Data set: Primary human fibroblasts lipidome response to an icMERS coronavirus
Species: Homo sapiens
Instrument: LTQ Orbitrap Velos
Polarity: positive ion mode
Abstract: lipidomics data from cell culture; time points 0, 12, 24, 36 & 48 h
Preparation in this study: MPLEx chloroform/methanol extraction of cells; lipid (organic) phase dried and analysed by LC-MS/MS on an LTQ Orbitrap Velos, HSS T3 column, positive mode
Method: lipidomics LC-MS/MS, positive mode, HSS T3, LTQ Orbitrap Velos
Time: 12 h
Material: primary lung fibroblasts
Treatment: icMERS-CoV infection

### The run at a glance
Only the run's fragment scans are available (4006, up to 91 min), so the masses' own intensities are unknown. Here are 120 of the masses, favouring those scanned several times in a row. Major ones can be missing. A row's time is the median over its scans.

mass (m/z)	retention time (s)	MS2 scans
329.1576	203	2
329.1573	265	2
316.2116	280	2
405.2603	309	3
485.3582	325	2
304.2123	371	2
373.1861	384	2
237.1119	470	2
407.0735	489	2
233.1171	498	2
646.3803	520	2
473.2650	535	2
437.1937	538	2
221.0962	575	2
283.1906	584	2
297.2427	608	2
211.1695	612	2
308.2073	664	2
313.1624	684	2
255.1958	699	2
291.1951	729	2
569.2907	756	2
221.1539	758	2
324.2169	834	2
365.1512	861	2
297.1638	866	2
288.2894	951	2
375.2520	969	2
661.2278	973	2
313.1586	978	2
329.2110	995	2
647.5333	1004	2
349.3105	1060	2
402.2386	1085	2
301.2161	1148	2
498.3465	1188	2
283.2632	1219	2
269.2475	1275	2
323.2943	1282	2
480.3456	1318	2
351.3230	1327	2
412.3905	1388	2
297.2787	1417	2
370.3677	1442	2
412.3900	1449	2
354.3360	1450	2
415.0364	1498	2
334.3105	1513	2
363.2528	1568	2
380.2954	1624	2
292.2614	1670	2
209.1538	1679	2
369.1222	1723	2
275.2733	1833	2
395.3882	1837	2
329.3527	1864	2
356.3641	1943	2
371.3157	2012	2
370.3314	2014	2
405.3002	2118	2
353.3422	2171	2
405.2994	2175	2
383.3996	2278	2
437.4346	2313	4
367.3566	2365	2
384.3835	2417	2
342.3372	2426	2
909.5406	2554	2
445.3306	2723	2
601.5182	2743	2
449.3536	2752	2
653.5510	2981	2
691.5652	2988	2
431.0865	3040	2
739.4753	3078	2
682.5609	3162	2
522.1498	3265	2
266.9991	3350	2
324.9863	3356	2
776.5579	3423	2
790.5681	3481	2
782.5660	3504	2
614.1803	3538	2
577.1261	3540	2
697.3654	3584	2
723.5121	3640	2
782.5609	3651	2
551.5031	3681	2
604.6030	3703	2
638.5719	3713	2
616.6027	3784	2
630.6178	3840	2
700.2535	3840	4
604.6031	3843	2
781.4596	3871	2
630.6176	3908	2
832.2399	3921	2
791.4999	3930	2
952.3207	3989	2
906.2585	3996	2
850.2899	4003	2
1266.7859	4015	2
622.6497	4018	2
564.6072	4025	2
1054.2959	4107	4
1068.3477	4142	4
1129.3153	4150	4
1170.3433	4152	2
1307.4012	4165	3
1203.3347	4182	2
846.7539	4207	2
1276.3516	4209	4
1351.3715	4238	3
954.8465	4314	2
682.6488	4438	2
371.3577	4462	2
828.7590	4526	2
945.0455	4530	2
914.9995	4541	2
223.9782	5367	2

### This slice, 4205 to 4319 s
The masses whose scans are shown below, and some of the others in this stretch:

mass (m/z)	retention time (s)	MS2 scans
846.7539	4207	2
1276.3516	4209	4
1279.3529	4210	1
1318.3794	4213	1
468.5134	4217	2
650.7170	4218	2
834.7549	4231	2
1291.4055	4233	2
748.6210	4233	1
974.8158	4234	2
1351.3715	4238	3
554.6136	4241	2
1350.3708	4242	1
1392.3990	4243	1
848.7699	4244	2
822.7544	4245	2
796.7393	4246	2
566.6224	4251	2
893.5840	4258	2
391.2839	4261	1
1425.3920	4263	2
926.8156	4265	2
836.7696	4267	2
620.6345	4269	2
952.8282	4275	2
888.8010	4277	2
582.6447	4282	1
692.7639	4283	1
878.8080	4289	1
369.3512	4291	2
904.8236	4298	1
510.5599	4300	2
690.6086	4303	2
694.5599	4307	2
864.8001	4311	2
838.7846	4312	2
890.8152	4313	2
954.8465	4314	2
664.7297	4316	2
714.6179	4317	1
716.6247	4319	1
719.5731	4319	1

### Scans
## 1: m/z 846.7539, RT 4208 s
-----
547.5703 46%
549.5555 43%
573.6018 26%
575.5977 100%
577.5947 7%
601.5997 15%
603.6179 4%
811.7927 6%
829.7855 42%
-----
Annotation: Ion formula probably C53H100NO6+. This scan alone may not settle the call.

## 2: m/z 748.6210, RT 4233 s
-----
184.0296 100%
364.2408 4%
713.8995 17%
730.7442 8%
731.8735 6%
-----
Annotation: Ion formula probably C42H87NO7P+. This scan alone may not settle the call.

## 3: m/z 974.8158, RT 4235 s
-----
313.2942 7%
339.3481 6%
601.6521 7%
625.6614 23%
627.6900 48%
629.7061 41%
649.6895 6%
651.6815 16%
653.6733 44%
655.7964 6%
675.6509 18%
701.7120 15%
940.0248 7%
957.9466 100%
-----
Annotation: Ion formula probably C63H108NO6+.

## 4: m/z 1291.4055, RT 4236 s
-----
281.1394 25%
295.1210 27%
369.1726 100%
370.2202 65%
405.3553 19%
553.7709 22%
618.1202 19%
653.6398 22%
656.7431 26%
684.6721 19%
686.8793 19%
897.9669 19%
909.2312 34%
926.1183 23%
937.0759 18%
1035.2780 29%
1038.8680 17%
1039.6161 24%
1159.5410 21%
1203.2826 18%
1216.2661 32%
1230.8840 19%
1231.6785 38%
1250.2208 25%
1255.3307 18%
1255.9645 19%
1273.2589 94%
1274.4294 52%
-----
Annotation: Reads as siloxane background ion. This scan alone may not settle the call.

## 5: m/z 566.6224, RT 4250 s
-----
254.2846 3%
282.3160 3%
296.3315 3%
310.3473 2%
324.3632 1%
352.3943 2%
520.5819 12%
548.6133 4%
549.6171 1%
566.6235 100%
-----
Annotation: Ion formula C38H80NO+; adduct and structure open. Likely class: Organonitrogen compounds.
Peak formulas, by exact mass:
  254.2846 C17H36N+
  282.3160 C19H40N+
  296.3315 C20H42N+
  310.3473 C21H44N+
  324.3632 C22H46N+
  352.3943 C24H50N+
  520.5819 C36H74N+ (C2H6O lost)
  548.6133 C38H78N+ (H2O lost)
  566.6235 precursor

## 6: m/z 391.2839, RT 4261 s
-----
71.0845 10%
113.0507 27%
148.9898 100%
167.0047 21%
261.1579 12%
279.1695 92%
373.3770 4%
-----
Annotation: Ion formula probably C24H39O4+. This scan alone may not settle the call. Some main peaks are unassigned, so the spectrum may be mixed.

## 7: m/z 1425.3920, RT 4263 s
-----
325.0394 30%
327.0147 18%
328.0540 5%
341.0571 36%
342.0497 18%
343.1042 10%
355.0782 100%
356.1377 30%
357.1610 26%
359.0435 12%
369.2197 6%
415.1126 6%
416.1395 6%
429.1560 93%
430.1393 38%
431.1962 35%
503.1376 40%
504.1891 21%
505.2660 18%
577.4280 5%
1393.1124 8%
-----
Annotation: Reads as siloxane background ion. This scan alone may not settle the call.

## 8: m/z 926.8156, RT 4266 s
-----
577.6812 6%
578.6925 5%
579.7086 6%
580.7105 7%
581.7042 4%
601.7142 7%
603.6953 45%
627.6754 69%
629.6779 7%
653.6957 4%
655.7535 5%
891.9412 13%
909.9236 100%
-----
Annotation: Ion formula probably C59H108NO6+. Some main peaks are unassigned, so the spectrum may be mixed.

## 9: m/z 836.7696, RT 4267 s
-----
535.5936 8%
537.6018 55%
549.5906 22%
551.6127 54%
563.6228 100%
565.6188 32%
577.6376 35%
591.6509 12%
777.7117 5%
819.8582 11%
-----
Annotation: Ion formula C52H102NO6+; adduct and structure open. This scan alone may not settle the call.

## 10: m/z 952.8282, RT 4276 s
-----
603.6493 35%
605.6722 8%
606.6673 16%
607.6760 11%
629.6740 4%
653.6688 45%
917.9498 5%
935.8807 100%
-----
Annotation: Ion formula C61H110NO6+; adduct and structure open. This scan alone may not settle the call.

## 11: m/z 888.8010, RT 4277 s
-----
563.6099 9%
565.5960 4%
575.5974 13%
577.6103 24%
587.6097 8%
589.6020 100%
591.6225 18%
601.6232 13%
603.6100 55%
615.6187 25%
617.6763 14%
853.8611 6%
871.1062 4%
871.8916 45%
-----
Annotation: Ion formula probably C56H106NO6+.

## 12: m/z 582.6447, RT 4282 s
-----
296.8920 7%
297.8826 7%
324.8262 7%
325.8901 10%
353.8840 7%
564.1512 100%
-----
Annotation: Reads as inorganic or metal-containing ion.

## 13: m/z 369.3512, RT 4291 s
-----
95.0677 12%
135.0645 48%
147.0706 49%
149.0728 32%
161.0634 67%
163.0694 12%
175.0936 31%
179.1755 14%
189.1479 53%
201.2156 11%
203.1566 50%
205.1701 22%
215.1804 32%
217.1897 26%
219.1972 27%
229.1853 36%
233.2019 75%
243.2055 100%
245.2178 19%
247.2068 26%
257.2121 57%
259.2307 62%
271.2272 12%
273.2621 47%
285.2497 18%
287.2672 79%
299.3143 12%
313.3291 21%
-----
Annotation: Ion formula C27H45+; adduct and structure open. This scan alone may not settle the call. Some main peaks are unassigned, so the spectrum may be mixed.

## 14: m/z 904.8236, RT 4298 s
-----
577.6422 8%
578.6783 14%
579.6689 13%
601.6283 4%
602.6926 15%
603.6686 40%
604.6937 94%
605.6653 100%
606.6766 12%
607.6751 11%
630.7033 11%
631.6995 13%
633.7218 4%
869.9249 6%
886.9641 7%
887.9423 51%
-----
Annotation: Ion formula probably C57H108NO6+. The selected precursor is its M+2 isotope peak.

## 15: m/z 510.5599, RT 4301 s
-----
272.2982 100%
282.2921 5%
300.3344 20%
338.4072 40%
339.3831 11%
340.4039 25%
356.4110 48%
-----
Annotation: Ion formula C34H72NO+; adduct and structure open. This scan alone may not settle the call. Some main peaks are unassigned, so the spectrum may be mixed.

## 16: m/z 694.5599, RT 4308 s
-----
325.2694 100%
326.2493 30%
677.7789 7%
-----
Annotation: Ion formula probably C47H74NaO2+. The selected precursor is its M+1 isotope peak.

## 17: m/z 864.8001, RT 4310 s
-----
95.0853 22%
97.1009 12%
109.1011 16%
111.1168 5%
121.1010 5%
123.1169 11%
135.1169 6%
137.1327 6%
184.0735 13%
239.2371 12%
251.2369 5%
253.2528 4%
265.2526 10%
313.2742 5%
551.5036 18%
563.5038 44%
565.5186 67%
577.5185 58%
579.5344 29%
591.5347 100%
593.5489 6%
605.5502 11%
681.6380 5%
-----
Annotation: Level 3: TG 51:1 | C54H102O6 | [M+NH4]+.
Peak formulas, by exact mass:
  95.0853 C7H11+
  97.1009 C7H13+
  109.1011 C8H13+
  111.1168 C8H15+
  121.1010 C9H13+
  123.1169 C9H15+
  135.1169 C10H15+
  137.1327 C10H17+
  239.2371 C16H31O+
  251.2369 C17H31O+
  253.2528 C17H33O+
  265.2526 C18H33O+
  313.2742 C19H37O3+
  551.5036 C35H67O4+
  563.5038 C36H67O4+
  565.5186 C36H69O4+
  577.5185 C37H69O4+
  579.5344 C37H71O4+
  591.5347 C38H71O4+
  593.5489 C38H73O4+
  605.5502 C39H73O4+
  681.6380 C43H85O5+

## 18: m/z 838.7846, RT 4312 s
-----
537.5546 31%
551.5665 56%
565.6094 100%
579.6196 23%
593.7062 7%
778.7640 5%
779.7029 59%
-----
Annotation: Ion formula probably C52H104NO6+.

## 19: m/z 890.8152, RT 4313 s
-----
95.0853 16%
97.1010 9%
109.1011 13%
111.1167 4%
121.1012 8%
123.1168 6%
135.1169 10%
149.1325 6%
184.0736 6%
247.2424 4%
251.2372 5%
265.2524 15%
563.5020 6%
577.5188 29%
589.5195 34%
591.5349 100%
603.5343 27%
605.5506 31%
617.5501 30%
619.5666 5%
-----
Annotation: triacylglycerol; TG 53:2; C56H104O6; [M+NH4]+.
Peak formulas, by exact mass:
  95.0853 C7H11+
  97.1010 C7H13+
  109.1011 C8H13+
  111.1167 C8H15+
  121.1012 C9H13+
  123.1168 C9H15+
  135.1169 C10H15+
  149.1325 C11H17+
  247.2424 C18H31+
  251.2372 C17H31O+
  265.2524 C18H33O+
  563.5020 C36H67O4+
  577.5188 C37H69O4+
  589.5195 C38H69O4+
  591.5349 C38H71O4+
  603.5343 C39H71O4+
  605.5506 C39H73O4+
  617.5501 C40H73O4+
  619.5666 C40H75O4+

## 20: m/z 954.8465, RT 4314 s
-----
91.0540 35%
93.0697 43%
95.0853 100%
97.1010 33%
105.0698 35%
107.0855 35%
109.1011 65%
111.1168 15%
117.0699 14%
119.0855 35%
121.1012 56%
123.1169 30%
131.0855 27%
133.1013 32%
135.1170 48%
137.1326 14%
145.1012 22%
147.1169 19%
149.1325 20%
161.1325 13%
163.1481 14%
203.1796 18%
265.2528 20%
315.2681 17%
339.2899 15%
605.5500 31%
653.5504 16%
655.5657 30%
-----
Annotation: triacylglycerol; TG 58:5; C61H108O6; [M+NH4]+.
Peak formulas, by exact mass:
  91.0540 C7H7+
  93.0697 C7H9+
  95.0853 C7H11+
  97.1010 C7H13+
  105.0698 C8H9+
  107.0855 C8H11+
  109.1011 C8H13+
  111.1168 C8H15+
  117.0699 C9H9+
  119.0855 C9H11+
  121.1012 C9H13+
  123.1169 C9H15+
  131.0855 C10H11+
  133.1013 C10H13+
  135.1170 C10H15+
  137.1326 C10H17+
  145.1012 C11H13+
  147.1169 C11H15+
  149.1325 C11H17+
  161.1325 C12H17+
  163.1481 C12H19+
  203.1796 C15H23+
  265.2528 C18H33O+
  315.2681 C22H35O+
  339.2899 C21H39O3+
  605.5500 C39H73O4+
  653.5504 C43H73O4+
  655.5657 C43H75O4+

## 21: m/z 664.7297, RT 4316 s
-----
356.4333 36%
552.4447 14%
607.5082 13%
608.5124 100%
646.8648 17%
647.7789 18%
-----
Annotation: Reads as inorganic or metal-containing ion.

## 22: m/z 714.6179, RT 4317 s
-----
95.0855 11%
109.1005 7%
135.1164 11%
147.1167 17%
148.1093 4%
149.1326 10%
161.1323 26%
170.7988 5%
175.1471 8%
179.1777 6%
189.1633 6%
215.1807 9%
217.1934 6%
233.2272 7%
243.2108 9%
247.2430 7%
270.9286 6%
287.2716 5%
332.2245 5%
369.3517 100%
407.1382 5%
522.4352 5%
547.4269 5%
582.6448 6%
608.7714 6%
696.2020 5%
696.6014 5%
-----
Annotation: Lipid: CE 22:6 (C49H76O2, [M+NH4]+).
Peak formulas, by exact mass:
  95.0855 C7H11+
  109.1005 C8H13+
  135.1164 C10H15+
  147.1167 C11H15+
  149.1326 C11H17+
  161.1323 C12H17+
  175.1471 C13H19+
  189.1633 C14H21+
  233.2272 C17H29+
  243.2108 C18H27+
  247.2430 C18H31+
  369.3517 C27H45+

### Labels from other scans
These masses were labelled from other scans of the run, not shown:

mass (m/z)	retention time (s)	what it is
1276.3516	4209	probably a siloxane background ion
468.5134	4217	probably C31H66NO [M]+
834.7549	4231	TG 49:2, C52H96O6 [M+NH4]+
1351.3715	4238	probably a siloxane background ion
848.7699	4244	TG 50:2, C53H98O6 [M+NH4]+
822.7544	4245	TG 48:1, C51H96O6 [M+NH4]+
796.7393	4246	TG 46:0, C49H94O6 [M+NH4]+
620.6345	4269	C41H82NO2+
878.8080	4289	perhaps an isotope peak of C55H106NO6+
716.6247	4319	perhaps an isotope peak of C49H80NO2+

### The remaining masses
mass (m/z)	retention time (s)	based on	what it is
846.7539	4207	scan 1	tentatively C53H100NO6+
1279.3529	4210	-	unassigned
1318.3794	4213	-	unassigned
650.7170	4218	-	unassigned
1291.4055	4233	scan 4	probably a siloxane background ion
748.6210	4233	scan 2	tentatively C42H87NO7P+
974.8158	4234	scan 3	tentatively C63H108NO6+
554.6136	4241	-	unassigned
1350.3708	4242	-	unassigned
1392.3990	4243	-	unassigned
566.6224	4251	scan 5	C38H80NO+
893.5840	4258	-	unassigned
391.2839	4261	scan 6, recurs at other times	tentatively C24H39O4+ (the spectrum may be mixed) (perhaps background, or a peak's tail)
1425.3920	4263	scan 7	probably a siloxane background ion
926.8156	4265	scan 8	tentatively C59H108NO6+ (the spectrum may be mixed)
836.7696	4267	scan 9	probably C52H102NO6+
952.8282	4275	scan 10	probably C61H110NO6+
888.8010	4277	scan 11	tentatively C56H106NO6+
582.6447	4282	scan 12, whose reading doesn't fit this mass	unassigned
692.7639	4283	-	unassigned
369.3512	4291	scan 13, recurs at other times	probably C27H45+ (the spectrum may be mixed) (perhaps background, or a peak's tail)
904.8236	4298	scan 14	perhaps an isotope peak of C57H108NO6+
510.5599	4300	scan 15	probably C34H72NO+ (the spectrum may be mixed)
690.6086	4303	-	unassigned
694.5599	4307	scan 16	perhaps an isotope peak of C47H74NaO2+
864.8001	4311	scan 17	TG 51:1, C54H102O6 [M+NH4]+
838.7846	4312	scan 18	tentatively C52H104NO6+
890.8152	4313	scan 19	TG 53:2, C56H104O6 [M+NH4]+
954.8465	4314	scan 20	TG 58:5, C61H108O6 [M+NH4]+
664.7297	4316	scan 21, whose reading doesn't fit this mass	unassigned
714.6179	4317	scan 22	CE 22:6, C49H76O2 [M+NH4]+
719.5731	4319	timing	probably [M+Na]+ of the molecule that gives 714.6179 (CE 22:6)

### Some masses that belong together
- At 4317 s, 2 masses probably come from one molecule, CE 22:6 (C49H76O2): 714.6179 [M+NH4]+ and 719.5731 [M+Na]+.